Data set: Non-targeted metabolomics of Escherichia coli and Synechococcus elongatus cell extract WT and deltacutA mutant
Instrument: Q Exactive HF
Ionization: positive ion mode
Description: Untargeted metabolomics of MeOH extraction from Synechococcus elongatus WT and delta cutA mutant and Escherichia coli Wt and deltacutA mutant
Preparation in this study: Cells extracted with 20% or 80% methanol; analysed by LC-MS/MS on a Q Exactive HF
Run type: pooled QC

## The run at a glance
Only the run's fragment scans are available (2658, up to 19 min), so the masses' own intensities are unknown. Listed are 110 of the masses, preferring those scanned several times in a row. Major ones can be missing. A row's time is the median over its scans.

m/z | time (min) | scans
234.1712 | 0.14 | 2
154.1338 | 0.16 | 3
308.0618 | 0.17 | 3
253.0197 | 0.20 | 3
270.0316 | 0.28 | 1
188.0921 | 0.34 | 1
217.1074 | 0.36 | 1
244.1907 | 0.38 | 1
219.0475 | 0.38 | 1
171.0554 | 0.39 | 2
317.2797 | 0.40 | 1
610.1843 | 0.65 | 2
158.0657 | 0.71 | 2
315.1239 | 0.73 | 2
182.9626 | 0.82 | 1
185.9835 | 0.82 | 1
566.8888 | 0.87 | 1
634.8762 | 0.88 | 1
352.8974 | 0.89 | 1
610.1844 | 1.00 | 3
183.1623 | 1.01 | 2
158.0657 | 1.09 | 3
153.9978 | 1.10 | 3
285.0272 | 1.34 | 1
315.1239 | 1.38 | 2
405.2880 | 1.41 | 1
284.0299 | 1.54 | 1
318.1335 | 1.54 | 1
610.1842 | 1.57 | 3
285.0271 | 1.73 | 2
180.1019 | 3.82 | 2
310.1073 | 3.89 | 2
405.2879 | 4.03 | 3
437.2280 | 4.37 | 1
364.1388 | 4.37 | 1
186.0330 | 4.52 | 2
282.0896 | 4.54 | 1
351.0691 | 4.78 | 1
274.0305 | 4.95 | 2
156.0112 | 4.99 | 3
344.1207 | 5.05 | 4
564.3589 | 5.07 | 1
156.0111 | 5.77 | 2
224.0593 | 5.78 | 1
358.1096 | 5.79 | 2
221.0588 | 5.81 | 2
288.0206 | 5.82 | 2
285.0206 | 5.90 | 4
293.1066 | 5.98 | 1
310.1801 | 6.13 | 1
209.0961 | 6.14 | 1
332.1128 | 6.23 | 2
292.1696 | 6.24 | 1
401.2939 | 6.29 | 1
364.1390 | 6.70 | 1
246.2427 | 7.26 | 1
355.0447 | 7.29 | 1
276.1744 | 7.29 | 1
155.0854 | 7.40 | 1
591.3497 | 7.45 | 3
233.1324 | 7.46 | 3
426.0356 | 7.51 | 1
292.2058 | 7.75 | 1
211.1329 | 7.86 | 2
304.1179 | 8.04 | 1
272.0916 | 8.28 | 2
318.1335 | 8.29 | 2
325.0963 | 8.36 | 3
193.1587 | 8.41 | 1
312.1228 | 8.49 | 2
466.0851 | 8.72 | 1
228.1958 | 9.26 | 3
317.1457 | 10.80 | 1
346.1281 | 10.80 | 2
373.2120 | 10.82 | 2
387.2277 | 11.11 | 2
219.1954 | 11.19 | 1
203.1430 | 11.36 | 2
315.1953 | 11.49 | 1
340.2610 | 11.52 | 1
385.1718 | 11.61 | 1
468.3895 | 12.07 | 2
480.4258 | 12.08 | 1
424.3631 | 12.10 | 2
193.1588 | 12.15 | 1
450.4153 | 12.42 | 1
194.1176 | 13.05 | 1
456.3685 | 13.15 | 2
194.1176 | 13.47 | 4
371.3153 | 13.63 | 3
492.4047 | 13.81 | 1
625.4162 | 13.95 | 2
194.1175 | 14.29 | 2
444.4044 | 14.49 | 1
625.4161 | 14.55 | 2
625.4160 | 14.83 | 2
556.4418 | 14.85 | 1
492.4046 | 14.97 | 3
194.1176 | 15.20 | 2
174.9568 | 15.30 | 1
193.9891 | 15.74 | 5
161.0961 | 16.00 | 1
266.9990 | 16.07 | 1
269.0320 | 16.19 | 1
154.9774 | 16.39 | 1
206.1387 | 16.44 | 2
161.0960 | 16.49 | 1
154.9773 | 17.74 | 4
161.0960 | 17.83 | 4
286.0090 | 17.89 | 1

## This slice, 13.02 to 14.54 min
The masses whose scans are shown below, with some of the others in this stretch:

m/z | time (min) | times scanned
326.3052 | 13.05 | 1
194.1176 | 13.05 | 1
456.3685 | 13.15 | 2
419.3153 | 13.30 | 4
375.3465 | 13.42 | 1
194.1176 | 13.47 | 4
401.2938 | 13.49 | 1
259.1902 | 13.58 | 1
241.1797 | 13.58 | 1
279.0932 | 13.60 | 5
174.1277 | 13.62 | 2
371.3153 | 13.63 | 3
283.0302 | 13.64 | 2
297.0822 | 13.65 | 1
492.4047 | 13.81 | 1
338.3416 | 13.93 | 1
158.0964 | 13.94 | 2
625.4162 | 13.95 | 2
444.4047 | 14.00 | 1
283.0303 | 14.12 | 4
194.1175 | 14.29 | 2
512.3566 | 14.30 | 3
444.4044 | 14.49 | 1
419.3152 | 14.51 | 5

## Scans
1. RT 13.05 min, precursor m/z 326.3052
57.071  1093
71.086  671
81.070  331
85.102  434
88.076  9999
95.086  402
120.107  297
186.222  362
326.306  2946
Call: Ion formula C20H40NO2+; adduct and structure open. Estimated probability 1.00.
Peaks: m/z 57.071 C4H9+; m/z 71.086 C5H11+; m/z 85.102 C6H13+; m/z 88.076 C4H10NO+; m/z 95.086 C7H11+; m/z 326.306 C20H40NO2+ (precursor)

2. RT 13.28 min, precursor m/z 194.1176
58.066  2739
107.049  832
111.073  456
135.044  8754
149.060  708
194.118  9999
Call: Likely formula C11H16NO2 ([M]+, ion C11H16NO2+). Estimated probability 0.88.
Chance of each structure for C11H16NO2 [M]+: (4-carboxyphenyl)methyl-trimethylazanium, C[N+](C)(C)Cc1ccc(C(=O)O)cc1 57%; (3-carboxyphenyl)methyl-trimethylazanium, C[N+](C)(C)Cc1cccc(C(=O)O)c1 6%; not listed 37%
Peaks: m/z 58.066 C3H8N+; m/z 107.049 C7H7O+; m/z 135.044 C8H7O2+; m/z 149.060 C9H9O2+; m/z 194.118 C11H16NO2+ (precursor)

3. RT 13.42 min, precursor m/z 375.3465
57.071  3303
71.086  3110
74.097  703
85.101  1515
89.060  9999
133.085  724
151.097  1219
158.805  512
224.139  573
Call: Tentatively 1-[2-[2-(2-butoxyethoxy)ethoxy]ethoxy]dodecane, CCCCCCCCCCCCOCCOCCOCCOCCCC or a related isomer (C22H46O4, [M+H]+). Estimated probability 0.61. Likely class: Organooxygen compounds.
Peaks: m/z 57.071 C4H9+; m/z 71.086 C5H11+; m/z 85.101 C6H13+; m/z 151.097 C6H15O4+

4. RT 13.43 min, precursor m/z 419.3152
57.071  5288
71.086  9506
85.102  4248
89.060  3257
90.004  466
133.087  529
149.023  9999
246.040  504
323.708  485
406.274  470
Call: Fragments with one fitting formula: 89.060 C4H9O2+, 85.102 C6H13+. Possible markers: 89.060 (polyethylene glycol unit).

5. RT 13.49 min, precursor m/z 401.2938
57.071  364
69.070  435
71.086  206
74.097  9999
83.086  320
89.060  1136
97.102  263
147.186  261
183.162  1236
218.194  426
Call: Fragments with one fitting formula: 89.060 C4H9O2+, 74.097 C4H12N+.

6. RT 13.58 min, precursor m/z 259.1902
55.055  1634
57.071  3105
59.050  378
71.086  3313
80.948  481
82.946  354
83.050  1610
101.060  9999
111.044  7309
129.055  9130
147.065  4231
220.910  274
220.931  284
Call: Likely Mono(2-ethylhexyl) adipate, CCCCC(CC)COC(=O)CCCCC(=O)O or a close isomer (C14H26O4, [M+H]+). Estimated probability 0.83. Likely class: Fatty Acyls.
Chance of each structure for C14H26O4 [M+H]+: Mono(2-ethylhexyl) adipate, CCCCC(CC)COC(=O)CCCCC(=O)O 40%; Diisobutyl adipate, CC(C)COC(=O)CCCCC(=O)OCC(C)C 4%; not listed 56%
Peaks: m/z 55.055 C4H7+; m/z 57.071 C4H9+; m/z 71.086 C5H11+; m/z 83.050 C5H7O+; m/z 101.060 C5H9O2+; m/z 111.044 C6H7O2+; m/z 129.055 C6H9O3+; m/z 147.065 C6H11O4+

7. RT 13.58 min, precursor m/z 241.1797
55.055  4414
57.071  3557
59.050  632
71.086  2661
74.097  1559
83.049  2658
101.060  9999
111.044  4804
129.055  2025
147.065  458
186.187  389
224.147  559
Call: Comes out with scan 6, and together they fit one molecule, C14H26O4, as [M+H]+ there and [M+H-H2O]+ here. The ion is then C14H25O3+.
Peaks: m/z 55.055 C4H7+; m/z 57.071 C4H9+; m/z 59.050 C3H7O+; m/z 71.086 C5H11+; m/z 83.049 C5H7O+; m/z 101.060 C5H9O2+; m/z 111.044 C6H7O2+; m/z 129.055 C6H9O3+

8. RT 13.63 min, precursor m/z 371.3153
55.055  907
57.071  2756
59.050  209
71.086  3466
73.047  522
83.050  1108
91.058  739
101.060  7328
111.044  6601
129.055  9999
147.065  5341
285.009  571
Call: [M+H]+ of Di(2-ethylhexyl) adipate (C22H42O4); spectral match. CCCCC(CC)COC(=O)CCCCC(=O)OCC(CC)CCCC.
Peaks: m/z 55.055 C4H7+; m/z 57.071 C4H9+ from *CCCC; m/z 71.086 C5H11+; m/z 83.050 C5H7O+; m/z 101.060 C5H9O2+; m/z 111.044 C6H7O2+; m/z 129.055 C6H9O3+; m/z 147.065 C6H11O4+

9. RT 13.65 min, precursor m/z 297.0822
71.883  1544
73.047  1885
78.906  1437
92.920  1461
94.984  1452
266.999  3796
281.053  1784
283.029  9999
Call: Reads as iron adduct ion (FeC10H25O4S+). Estimated probability 0.68.

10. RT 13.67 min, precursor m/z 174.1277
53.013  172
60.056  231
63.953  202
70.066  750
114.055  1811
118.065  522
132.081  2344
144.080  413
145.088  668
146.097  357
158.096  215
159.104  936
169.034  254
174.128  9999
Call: Likely 2,2,4-Trimethyl-1,2-dihydroquinoline, CC1=CC(C)(C)Nc2ccccc21 (C12H15N, [M+H]+). Estimated probability 0.74.
Chance of each structure for C12H15N [M+H]+: 2,2,4-Trimethyl-1,2-dihydroquinoline, CC1=CC(C)(C)Nc2ccccc21 74%; not listed 26%
Peaks: m/z 70.066 C4H8N+; m/z 118.065 C8H8N+; m/z 132.081 C9H10N+; m/z 144.080 C10H10N+; m/z 145.088 C10H11N+•; m/z 146.097 C10H12N+; m/z 158.096 C11H12N+; m/z 159.104 C11H13N+•; m/z 174.128 C12H16N+ (precursor)

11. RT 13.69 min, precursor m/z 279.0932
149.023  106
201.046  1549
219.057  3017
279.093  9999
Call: Ion formula probably C18H16OP+.

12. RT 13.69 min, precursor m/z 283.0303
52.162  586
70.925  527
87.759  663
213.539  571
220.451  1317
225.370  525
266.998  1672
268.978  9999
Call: Reads as inorganic or metal-containing ion. A better scan would help confirm this. Estimated probability 0.78.

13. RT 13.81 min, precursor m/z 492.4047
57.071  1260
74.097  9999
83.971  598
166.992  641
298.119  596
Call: Formula candidates: C30H54NO4+, score 0.49. Fragments with one fitting formula: 74.097 C4H12N+.

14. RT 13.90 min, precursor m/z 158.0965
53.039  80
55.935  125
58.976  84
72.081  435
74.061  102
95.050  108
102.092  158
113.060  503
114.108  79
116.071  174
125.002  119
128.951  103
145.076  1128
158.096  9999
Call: Ion formula probably C11H12N+. Possibly formed in the source.

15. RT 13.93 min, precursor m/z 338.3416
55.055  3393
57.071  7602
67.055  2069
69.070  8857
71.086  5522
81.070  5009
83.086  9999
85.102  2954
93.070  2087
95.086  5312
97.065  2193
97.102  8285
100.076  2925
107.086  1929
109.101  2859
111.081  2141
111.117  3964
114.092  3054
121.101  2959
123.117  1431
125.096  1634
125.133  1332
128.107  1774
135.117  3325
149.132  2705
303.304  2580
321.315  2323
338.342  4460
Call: Probably FA 22:1 amide, C22H43NO, as [M+H]+. Estimated probability 0.85.
Peaks: m/z 55.055 C4H7+; m/z 57.071 C4H9+; m/z 67.055 C5H7+; m/z 69.070 C5H9+; m/z 71.086 C5H11+; m/z 81.070 C6H9+; m/z 83.086 C6H11+; m/z 85.102 C6H13+; m/z 93.070 C7H9+; m/z 95.086 C7H11+; m/z 97.065 C6H9O+; m/z 97.102 C7H13+; m/z 100.076 C5H10NO+; m/z 107.086 C8H11+; m/z 109.101 C8H13+; m/z 111.081 C7H11O+; m/z 111.117 C8H15+; m/z 114.092 C6H12NO+; m/z 121.101 C9H13+; m/z 123.117 C9H15+; m/z 125.096 C8H13O+; m/z 125.133 C9H17+; m/z 128.107 C7H14NO+; m/z 135.117 C10H15+; m/z 149.132 C11H17+; m/z 303.304 C22H39+; m/z 321.315 C22H41O+; m/z 338.342 C22H44NO+ (precursor)

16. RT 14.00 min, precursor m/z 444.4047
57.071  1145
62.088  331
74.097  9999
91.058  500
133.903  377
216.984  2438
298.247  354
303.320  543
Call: Ion formula probably C26H54NO4+. Estimated probability 0.77.
Peaks: m/z 57.071 C4H9+; m/z 74.097 C4H12N+

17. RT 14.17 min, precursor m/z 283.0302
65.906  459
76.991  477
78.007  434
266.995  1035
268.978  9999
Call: Reads as inorganic or metal-containing ion. Estimated probability 0.65.

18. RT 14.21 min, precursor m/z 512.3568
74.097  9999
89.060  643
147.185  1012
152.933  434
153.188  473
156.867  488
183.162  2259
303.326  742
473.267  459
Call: Formula candidates: C28H50NO7+, score 0.15. Fragments with one fitting formula: 89.060 C4H9O2+, 74.097 C4H12N+.

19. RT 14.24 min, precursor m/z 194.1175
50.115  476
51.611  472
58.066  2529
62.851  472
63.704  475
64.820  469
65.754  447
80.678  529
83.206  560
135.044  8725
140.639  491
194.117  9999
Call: Likely formula C11H16NO2 ([M]+, ion C11H16NO2+). Estimated probability 0.88.
Chance of each structure for C11H16NO2 [M]+: (4-carboxyphenyl)methyl-trimethylazanium, C[N+](C)(C)Cc1ccc(C(=O)O)cc1 57%; (3-carboxyphenyl)methyl-trimethylazanium, C[N+](C)(C)Cc1cccc(C(=O)O)c1 6%; not listed 37%
Peaks: m/z 58.066 C3H8N+; m/z 135.044 C8H7O2+; m/z 194.117 C11H16NO2+ (precursor)

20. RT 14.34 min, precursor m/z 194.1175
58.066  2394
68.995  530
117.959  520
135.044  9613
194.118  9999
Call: Likely formula C11H15NO2 ([M+H]+, ion C11H16NO2+). Estimated probability 0.93.
Chance of each structure for C11H15NO2 [M+H]+: 1,3-Benzodioxolylbutanamine, CCC(N)Cc1ccc2c(c1)OCO2 13%; not listed 87%
Peaks: m/z 58.066 C3H8N+; m/z 135.044 C8H7O2+; m/z 194.118 C11H16NO2+ (precursor)

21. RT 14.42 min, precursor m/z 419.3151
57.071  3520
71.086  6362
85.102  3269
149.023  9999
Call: Fragments with one fitting formula: 85.102 C6H13+, 71.086 C5H11+.

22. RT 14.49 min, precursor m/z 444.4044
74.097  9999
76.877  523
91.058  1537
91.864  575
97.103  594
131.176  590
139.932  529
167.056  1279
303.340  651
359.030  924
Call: Formula candidates: C26H54NO4+, score 0.31. Fragments with one fitting formula: 74.097 C4H12N+.

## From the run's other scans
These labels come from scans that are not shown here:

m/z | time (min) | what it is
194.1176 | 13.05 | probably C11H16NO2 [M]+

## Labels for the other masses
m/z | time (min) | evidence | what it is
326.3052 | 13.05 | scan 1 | C20H40NO2+
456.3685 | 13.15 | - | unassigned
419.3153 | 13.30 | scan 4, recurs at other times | unassigned (perhaps background, or a peak's tail)
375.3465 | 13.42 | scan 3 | tentatively 1-[2-[2-(2-butoxyethoxy)ethoxy]ethoxy]dodecane or an isomer, C22H46O4 [M+H]+, usually a lab contaminant
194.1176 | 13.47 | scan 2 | probably C11H16NO2 [M]+
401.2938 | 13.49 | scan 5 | unassigned
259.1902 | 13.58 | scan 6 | likely Mono(2-ethylhexyl) adipate or an isomer, C14H26O4 [M+H]+, usually a lab contaminant
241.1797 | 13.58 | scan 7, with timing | probably [M+H-H2O]+ of the molecule that gives 259.1902 (likely Mono(2-ethylhexyl) adipate or an isomer), usually a lab contaminant
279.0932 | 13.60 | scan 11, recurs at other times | tentatively C18H16OP+ (perhaps background, or a peak's tail)
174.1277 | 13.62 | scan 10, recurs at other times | likely 2,2,4-Trimethyl-1,2-dihydroquinoline, C12H15N [M+H]+, usually a lab contaminant (perhaps background, or a peak's tail)
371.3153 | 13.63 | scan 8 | putatively Di(2-ethylhexyl) adipate, C22H42O4 [M+H]+, usually a lab contaminant
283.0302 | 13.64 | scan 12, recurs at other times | probably an inorganic or metal-containing ion (perhaps background, or a peak's tail)
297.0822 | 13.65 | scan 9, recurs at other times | probably an iron adduct ion (perhaps background, or a peak's tail)
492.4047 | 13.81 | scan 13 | unassigned
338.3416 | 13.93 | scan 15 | likely FA 22:1 amide, C22H43NO [M+H]+, usually a lab contaminant
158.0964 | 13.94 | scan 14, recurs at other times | tentatively C11H12N+ (perhaps background, or a peak's tail)
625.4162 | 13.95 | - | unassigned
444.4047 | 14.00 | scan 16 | tentatively C26H54NO4+
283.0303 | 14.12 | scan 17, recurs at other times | probably an inorganic or metal-containing ion (perhaps background, or a peak's tail)
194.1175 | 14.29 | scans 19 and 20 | probably C11H16NO2 [M]+
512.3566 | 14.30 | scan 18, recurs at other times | unassigned (perhaps background, or a peak's tail)
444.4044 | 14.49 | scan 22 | unassigned
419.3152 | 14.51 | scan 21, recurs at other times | unassigned (perhaps background, or a peak's tail)

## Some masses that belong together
- At 13.58 min, 2 masses probably come from one molecule, likely Mono(2-ethylhexyl) adipate or an isomer (C14H26O4), usually a lab contaminant: 259.1902 [M+H]+ and 241.1797 [M+H-H2O]+.